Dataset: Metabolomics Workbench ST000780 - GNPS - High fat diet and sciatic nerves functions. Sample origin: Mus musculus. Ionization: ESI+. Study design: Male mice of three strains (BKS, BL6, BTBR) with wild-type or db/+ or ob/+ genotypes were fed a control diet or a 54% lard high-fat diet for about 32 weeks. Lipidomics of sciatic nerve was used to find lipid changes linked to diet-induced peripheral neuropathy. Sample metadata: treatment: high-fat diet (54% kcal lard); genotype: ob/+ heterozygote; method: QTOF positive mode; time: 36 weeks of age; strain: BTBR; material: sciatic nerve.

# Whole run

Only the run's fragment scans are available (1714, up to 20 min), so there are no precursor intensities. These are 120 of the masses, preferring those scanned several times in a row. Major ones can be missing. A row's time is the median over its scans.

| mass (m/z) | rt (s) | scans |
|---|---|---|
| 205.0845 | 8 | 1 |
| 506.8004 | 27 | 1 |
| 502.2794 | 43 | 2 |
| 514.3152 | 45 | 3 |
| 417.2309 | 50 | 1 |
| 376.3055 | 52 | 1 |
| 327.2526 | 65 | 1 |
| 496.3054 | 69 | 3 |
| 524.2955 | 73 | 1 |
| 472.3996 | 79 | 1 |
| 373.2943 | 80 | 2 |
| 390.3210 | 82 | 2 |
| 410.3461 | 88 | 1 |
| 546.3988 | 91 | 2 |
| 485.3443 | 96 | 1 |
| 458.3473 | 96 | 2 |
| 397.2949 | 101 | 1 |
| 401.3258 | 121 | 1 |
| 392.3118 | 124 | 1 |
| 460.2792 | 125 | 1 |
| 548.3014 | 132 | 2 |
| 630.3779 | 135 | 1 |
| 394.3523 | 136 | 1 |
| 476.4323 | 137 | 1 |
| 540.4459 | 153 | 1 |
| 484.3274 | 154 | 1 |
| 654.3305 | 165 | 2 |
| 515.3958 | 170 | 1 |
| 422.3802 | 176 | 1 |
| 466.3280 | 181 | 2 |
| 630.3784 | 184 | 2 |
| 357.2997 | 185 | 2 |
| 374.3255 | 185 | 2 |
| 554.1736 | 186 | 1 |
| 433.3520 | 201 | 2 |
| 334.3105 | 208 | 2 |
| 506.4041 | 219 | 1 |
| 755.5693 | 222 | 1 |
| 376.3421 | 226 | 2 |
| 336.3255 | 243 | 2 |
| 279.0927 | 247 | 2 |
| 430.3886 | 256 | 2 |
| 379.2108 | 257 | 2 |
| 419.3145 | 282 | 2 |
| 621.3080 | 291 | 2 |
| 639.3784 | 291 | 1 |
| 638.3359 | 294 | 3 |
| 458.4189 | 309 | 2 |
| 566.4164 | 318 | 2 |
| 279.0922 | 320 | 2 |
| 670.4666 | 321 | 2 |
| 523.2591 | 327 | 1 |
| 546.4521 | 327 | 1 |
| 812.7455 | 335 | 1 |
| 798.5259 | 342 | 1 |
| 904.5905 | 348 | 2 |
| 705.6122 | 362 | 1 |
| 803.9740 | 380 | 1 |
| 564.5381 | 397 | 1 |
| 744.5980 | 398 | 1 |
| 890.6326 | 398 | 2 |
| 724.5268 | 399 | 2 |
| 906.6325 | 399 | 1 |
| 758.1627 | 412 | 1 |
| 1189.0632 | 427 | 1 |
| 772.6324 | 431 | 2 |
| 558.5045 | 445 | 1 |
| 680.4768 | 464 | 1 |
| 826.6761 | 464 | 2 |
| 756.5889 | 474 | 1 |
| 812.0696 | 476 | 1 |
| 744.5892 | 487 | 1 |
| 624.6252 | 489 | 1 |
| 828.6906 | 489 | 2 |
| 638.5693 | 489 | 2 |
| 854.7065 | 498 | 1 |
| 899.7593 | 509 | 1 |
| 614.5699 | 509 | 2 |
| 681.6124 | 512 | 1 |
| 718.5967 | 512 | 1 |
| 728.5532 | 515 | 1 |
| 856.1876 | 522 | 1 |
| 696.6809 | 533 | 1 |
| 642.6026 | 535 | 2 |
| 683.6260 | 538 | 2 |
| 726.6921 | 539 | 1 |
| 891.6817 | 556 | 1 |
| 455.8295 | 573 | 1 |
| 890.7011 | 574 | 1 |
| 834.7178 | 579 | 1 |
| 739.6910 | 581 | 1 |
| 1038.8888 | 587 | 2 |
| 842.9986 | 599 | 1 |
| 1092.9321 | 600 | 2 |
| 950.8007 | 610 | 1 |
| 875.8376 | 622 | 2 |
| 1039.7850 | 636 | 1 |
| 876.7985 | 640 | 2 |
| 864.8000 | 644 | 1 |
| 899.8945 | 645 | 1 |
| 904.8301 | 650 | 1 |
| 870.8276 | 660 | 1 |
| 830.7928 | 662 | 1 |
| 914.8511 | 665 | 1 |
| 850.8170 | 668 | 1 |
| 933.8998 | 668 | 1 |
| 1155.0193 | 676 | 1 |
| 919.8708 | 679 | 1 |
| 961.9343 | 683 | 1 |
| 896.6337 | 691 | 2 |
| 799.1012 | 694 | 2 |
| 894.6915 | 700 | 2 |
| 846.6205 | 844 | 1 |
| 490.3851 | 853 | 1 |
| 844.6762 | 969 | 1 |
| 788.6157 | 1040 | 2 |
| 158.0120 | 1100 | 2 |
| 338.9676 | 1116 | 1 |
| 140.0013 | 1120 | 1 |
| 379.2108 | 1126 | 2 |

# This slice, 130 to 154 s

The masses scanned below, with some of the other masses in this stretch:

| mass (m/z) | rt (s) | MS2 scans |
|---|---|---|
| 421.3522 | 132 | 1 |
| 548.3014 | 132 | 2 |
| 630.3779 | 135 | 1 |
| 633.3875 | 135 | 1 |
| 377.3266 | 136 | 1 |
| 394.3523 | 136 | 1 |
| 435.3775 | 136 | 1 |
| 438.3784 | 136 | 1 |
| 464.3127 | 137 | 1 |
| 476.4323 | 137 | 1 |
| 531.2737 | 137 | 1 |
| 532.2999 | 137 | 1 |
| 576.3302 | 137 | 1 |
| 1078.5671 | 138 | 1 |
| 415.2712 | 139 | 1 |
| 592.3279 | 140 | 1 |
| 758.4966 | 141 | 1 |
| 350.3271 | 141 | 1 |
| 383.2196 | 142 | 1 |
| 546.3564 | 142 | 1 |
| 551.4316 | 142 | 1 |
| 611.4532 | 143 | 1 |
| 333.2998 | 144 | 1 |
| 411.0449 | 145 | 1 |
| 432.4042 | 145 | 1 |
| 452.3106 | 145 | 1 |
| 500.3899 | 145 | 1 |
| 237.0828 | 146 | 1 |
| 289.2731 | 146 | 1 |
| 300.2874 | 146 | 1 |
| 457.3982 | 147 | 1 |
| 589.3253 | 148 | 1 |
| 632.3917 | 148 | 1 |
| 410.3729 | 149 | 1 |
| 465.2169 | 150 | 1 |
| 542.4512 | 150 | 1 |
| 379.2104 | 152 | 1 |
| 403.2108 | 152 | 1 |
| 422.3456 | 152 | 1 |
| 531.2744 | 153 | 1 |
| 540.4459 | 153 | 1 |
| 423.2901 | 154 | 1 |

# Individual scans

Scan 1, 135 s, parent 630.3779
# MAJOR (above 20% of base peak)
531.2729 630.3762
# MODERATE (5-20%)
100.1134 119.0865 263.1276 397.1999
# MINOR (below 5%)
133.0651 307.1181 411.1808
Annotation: By mass alone: 119.0865 C9H11+, 100.1134 C6H14N+. Candidate ion formulas, none certain: C39H52NO6+, score 0.20; C32H57NO9P+, score 0.11. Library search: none.

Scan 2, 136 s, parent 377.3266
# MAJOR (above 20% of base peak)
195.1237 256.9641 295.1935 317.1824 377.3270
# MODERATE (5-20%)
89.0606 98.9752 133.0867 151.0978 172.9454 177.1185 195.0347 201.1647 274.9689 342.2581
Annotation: Ion formula probably C21H45O5+.

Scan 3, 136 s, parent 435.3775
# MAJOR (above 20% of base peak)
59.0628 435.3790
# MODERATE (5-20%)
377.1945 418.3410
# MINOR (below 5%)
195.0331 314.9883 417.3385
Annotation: Composition C23H51N2O5+; not identified further. This ion alone may not settle the call.

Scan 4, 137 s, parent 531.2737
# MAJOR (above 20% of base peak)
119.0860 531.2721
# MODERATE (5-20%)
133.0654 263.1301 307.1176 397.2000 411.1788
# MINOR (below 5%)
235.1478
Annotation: Ion formula probably C33H39O6+. This ion alone may not settle the call.
Peak assignments: m/z 531.2721 C33H39O6+ precursor; m/z 411.1788 C24H27O6+; m/z 397.2000 C24H29O5+; m/z 307.1176 C16H19O6+; m/z 263.1301 C15H19O4+; m/z 235.1478 C18H19+; m/z 133.0654 C9H9O+; m/z 119.0860 C9H11+

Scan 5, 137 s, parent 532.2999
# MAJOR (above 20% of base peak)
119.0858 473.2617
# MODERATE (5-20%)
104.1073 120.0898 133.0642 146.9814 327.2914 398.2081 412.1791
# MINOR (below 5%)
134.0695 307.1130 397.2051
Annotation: Composition C24H48NNaO8P+; not identified further. This ion alone may not settle the call.

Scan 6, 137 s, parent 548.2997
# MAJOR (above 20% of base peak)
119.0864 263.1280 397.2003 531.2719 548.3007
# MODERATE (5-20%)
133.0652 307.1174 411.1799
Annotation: Likely formula C33H38O6 ([M+NH4]+, ion C33H42NO6+).
Peak assignments: m/z 548.3007 C33H42NO6+ precursor; m/z 411.1799 C24H27O6+; m/z 397.2003 C24H29O5+; m/z 307.1174 C16H19O6+; m/z 263.1280 C15H19O4+; m/z 133.0652 C9H9O+; m/z 119.0864 C9H11+

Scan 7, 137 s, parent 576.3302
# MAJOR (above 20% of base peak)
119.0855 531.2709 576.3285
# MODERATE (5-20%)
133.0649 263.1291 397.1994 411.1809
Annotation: By mass alone: 119.0855 C9H11+. Candidate ion formulas, none certain: C28H51NO9P+, score 0.21. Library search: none.

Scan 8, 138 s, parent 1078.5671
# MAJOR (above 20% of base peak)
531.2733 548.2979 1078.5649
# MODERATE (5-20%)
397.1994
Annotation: Ion formula probably C66H80NO12+. This ion alone may not settle the call. Some main peaks are unassigned, so the spectrum may be mixed.

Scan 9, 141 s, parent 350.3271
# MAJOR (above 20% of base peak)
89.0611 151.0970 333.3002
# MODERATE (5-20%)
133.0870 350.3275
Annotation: Tentatively 2-[2-(2-tridecoxyethoxy)ethoxy]ethanol, CCCCCCCCCCCCCOCCOCCOCCO or a related isomer (C19H40O4, [M+NH4]+). Class: Organooxygen compounds.
Peak assignments: m/z 350.3275 C19H44NO4+ precursor; m/z 333.3002 C19H41O4+ (loss of NH3); m/z 151.0970 C6H15O4+

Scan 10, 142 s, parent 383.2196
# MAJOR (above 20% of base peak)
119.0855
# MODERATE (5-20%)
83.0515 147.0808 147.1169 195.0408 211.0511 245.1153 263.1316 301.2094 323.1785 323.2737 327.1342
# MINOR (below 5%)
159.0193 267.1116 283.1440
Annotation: By mass alone: 147.1169 C11H15+, 119.0855 C9H11+. No confident formula. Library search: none.

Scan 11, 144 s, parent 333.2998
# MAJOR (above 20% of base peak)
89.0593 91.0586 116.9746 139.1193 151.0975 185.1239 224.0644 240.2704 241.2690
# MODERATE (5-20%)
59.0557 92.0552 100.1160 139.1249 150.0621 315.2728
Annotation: Appears at about the same time as scan 9, and the two masses fit one molecule, C19H40O4, as [M+NH4]+ there and [M+H]+ here. That would make the ion C19H41O4+.

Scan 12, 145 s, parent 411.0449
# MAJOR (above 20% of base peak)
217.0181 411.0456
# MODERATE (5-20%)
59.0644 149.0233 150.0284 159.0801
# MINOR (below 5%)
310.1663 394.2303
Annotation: Candidate ion formulas, none certain: C11H17N4O9P2+, score 0.19. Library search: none.

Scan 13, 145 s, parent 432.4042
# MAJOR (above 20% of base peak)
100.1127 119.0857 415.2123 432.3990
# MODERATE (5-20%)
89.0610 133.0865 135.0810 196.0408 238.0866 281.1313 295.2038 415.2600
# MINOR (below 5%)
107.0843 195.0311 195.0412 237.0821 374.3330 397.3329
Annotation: By mass alone: 119.0857 C9H11+, 100.1127 C6H14N+, 89.0610 C4H9O2+. No confident formula. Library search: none.

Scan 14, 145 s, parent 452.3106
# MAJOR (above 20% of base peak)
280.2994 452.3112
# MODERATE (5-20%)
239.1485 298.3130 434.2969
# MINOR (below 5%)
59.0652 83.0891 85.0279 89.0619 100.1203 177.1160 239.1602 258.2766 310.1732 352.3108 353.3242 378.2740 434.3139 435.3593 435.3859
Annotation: Candidate ion formulas, none certain: C24H42N3O5+, score 0.34. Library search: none.

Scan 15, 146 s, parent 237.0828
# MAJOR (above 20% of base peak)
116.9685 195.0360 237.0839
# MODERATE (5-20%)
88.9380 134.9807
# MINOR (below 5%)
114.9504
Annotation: Reads as inorganic or metal-containing ion.

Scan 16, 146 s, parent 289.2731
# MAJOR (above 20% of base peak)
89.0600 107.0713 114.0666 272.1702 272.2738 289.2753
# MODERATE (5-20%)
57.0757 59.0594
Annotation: Ion formula probably C17H37O3+. A better scan would help confirm this.

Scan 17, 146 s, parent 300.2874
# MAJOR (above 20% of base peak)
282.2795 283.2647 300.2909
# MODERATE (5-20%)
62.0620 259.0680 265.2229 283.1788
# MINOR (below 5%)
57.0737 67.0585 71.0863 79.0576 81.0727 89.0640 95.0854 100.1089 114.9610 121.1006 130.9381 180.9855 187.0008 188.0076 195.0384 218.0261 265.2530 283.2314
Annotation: Tentatively Palmitoylethanolamide, CCCCCCCCCCCCCCCC(=O)NCCO or a related isomer (C18H37NO2, [M+H]+).
Peak assignments: m/z 300.2909 C18H38NO2+ precursor; m/z 283.2647 C18H35O2+ (loss of NH3); m/z 282.2795 C18H36NO+ (loss of H2O); m/z 265.2530 C18H33O+ (loss of H2O + NH3); m/z 121.1006 C9H13+; m/z 95.0854 C7H11+; m/z 71.0863 C5H11+

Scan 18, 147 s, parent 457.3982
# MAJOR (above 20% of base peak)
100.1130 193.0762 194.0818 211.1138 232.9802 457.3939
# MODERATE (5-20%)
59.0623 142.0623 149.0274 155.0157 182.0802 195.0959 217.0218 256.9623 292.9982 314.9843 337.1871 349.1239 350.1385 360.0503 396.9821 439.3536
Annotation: By mass alone: 100.1130 C6H14N+. Candidate ion formulas, none certain: C26H53N2O4+, score 0.24. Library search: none.

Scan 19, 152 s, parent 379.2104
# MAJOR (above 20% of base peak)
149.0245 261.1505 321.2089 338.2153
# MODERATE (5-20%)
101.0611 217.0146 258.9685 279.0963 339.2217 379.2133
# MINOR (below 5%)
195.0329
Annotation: By mass alone: 101.0611 C5H9O2+. Candidate ion formulas, none certain: C21H31O6+, score 0.50. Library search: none.

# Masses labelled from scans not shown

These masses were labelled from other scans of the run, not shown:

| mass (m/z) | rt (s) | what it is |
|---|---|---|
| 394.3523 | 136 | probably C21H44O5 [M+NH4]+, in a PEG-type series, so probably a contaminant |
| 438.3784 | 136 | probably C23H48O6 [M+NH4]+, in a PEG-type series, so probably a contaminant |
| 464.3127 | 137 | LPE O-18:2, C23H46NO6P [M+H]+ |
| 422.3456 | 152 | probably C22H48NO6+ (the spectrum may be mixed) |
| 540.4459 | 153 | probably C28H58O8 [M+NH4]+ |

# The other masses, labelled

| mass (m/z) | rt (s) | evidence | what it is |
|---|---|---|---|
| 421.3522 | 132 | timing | probably [M+H]+ of the molecule that gives 438.3784 (C23H48O6), in a PEG-type series, so probably a contaminant |
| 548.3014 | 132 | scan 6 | probably C33H38O6 [M+NH4]+ |
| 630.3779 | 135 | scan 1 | unassigned |
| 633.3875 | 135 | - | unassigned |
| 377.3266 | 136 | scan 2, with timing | probably [M+H]+ of the molecule that gives 394.3523 (C21H44O5), in a PEG-type series, so probably a contaminant |
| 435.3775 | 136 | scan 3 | probably C23H51N2O5+ |
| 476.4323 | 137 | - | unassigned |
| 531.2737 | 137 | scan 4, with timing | probably [M+H]+ of the molecule that gives 548.3014 (C33H38O6) |
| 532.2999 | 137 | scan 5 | probably C24H48NNaO8P+ |
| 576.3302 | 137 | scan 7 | unassigned |
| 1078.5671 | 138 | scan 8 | tentatively C66H80NO12+ (the spectrum may be mixed) |
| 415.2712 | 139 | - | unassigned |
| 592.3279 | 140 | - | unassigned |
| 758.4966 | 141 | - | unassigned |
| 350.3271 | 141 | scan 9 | tentatively 2-[2-(2-tridecoxyethoxy)ethoxy]ethanol or an isomer, C19H40O4 [M+NH4]+, usually a lab contaminant |
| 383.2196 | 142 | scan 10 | unassigned |
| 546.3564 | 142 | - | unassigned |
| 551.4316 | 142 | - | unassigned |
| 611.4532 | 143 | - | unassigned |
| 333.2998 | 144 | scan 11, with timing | probably [M+H]+ of the molecule that gives 350.3271 (tentatively 2-[2-(2-tridecoxyethoxy)ethoxy]ethanol or an isomer), usually a lab contaminant |
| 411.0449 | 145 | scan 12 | unassigned |
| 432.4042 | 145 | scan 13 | unassigned |
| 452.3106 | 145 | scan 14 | unassigned |
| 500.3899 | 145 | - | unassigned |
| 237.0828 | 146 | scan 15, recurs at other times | probably an inorganic or metal-containing ion (perhaps background, or a peak's tail) |
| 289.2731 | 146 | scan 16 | tentatively C17H37O3+ |
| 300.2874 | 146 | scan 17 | tentatively Palmitoylethanolamide or an isomer, C18H37NO2 [M+H]+ |
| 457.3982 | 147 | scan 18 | unassigned |
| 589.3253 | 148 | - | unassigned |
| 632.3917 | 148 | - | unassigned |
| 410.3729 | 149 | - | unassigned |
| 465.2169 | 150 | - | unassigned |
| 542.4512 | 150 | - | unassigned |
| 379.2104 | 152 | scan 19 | unassigned |
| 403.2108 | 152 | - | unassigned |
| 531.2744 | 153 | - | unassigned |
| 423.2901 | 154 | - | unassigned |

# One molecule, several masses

- At 132 s, 2 masses probably come from one molecule, C33H38O6: 548.3014 [M+NH4]+ and 531.2737 [M+H]+.
- At 136 s, 2 masses probably come from one molecule, C21H44O5, in a PEG-type series, so probably a contaminant: 394.3523 [M+NH4]+ and 377.3266 [M+H]+.
- At 136 s, 2 masses probably come from one molecule, C23H48O6, in a PEG-type series, so probably a contaminant: 438.3784 [M+NH4]+ and 421.3522 [M+H]+.
- At 141 s, 2 masses probably come from one molecule, tentatively 2-[2-(2-tridecoxyethoxy)ethoxy]ethanol or an isomer (C19H40O4), usually a lab contaminant: 350.3271 [M+NH4]+ and 333.2998 [M+H]+.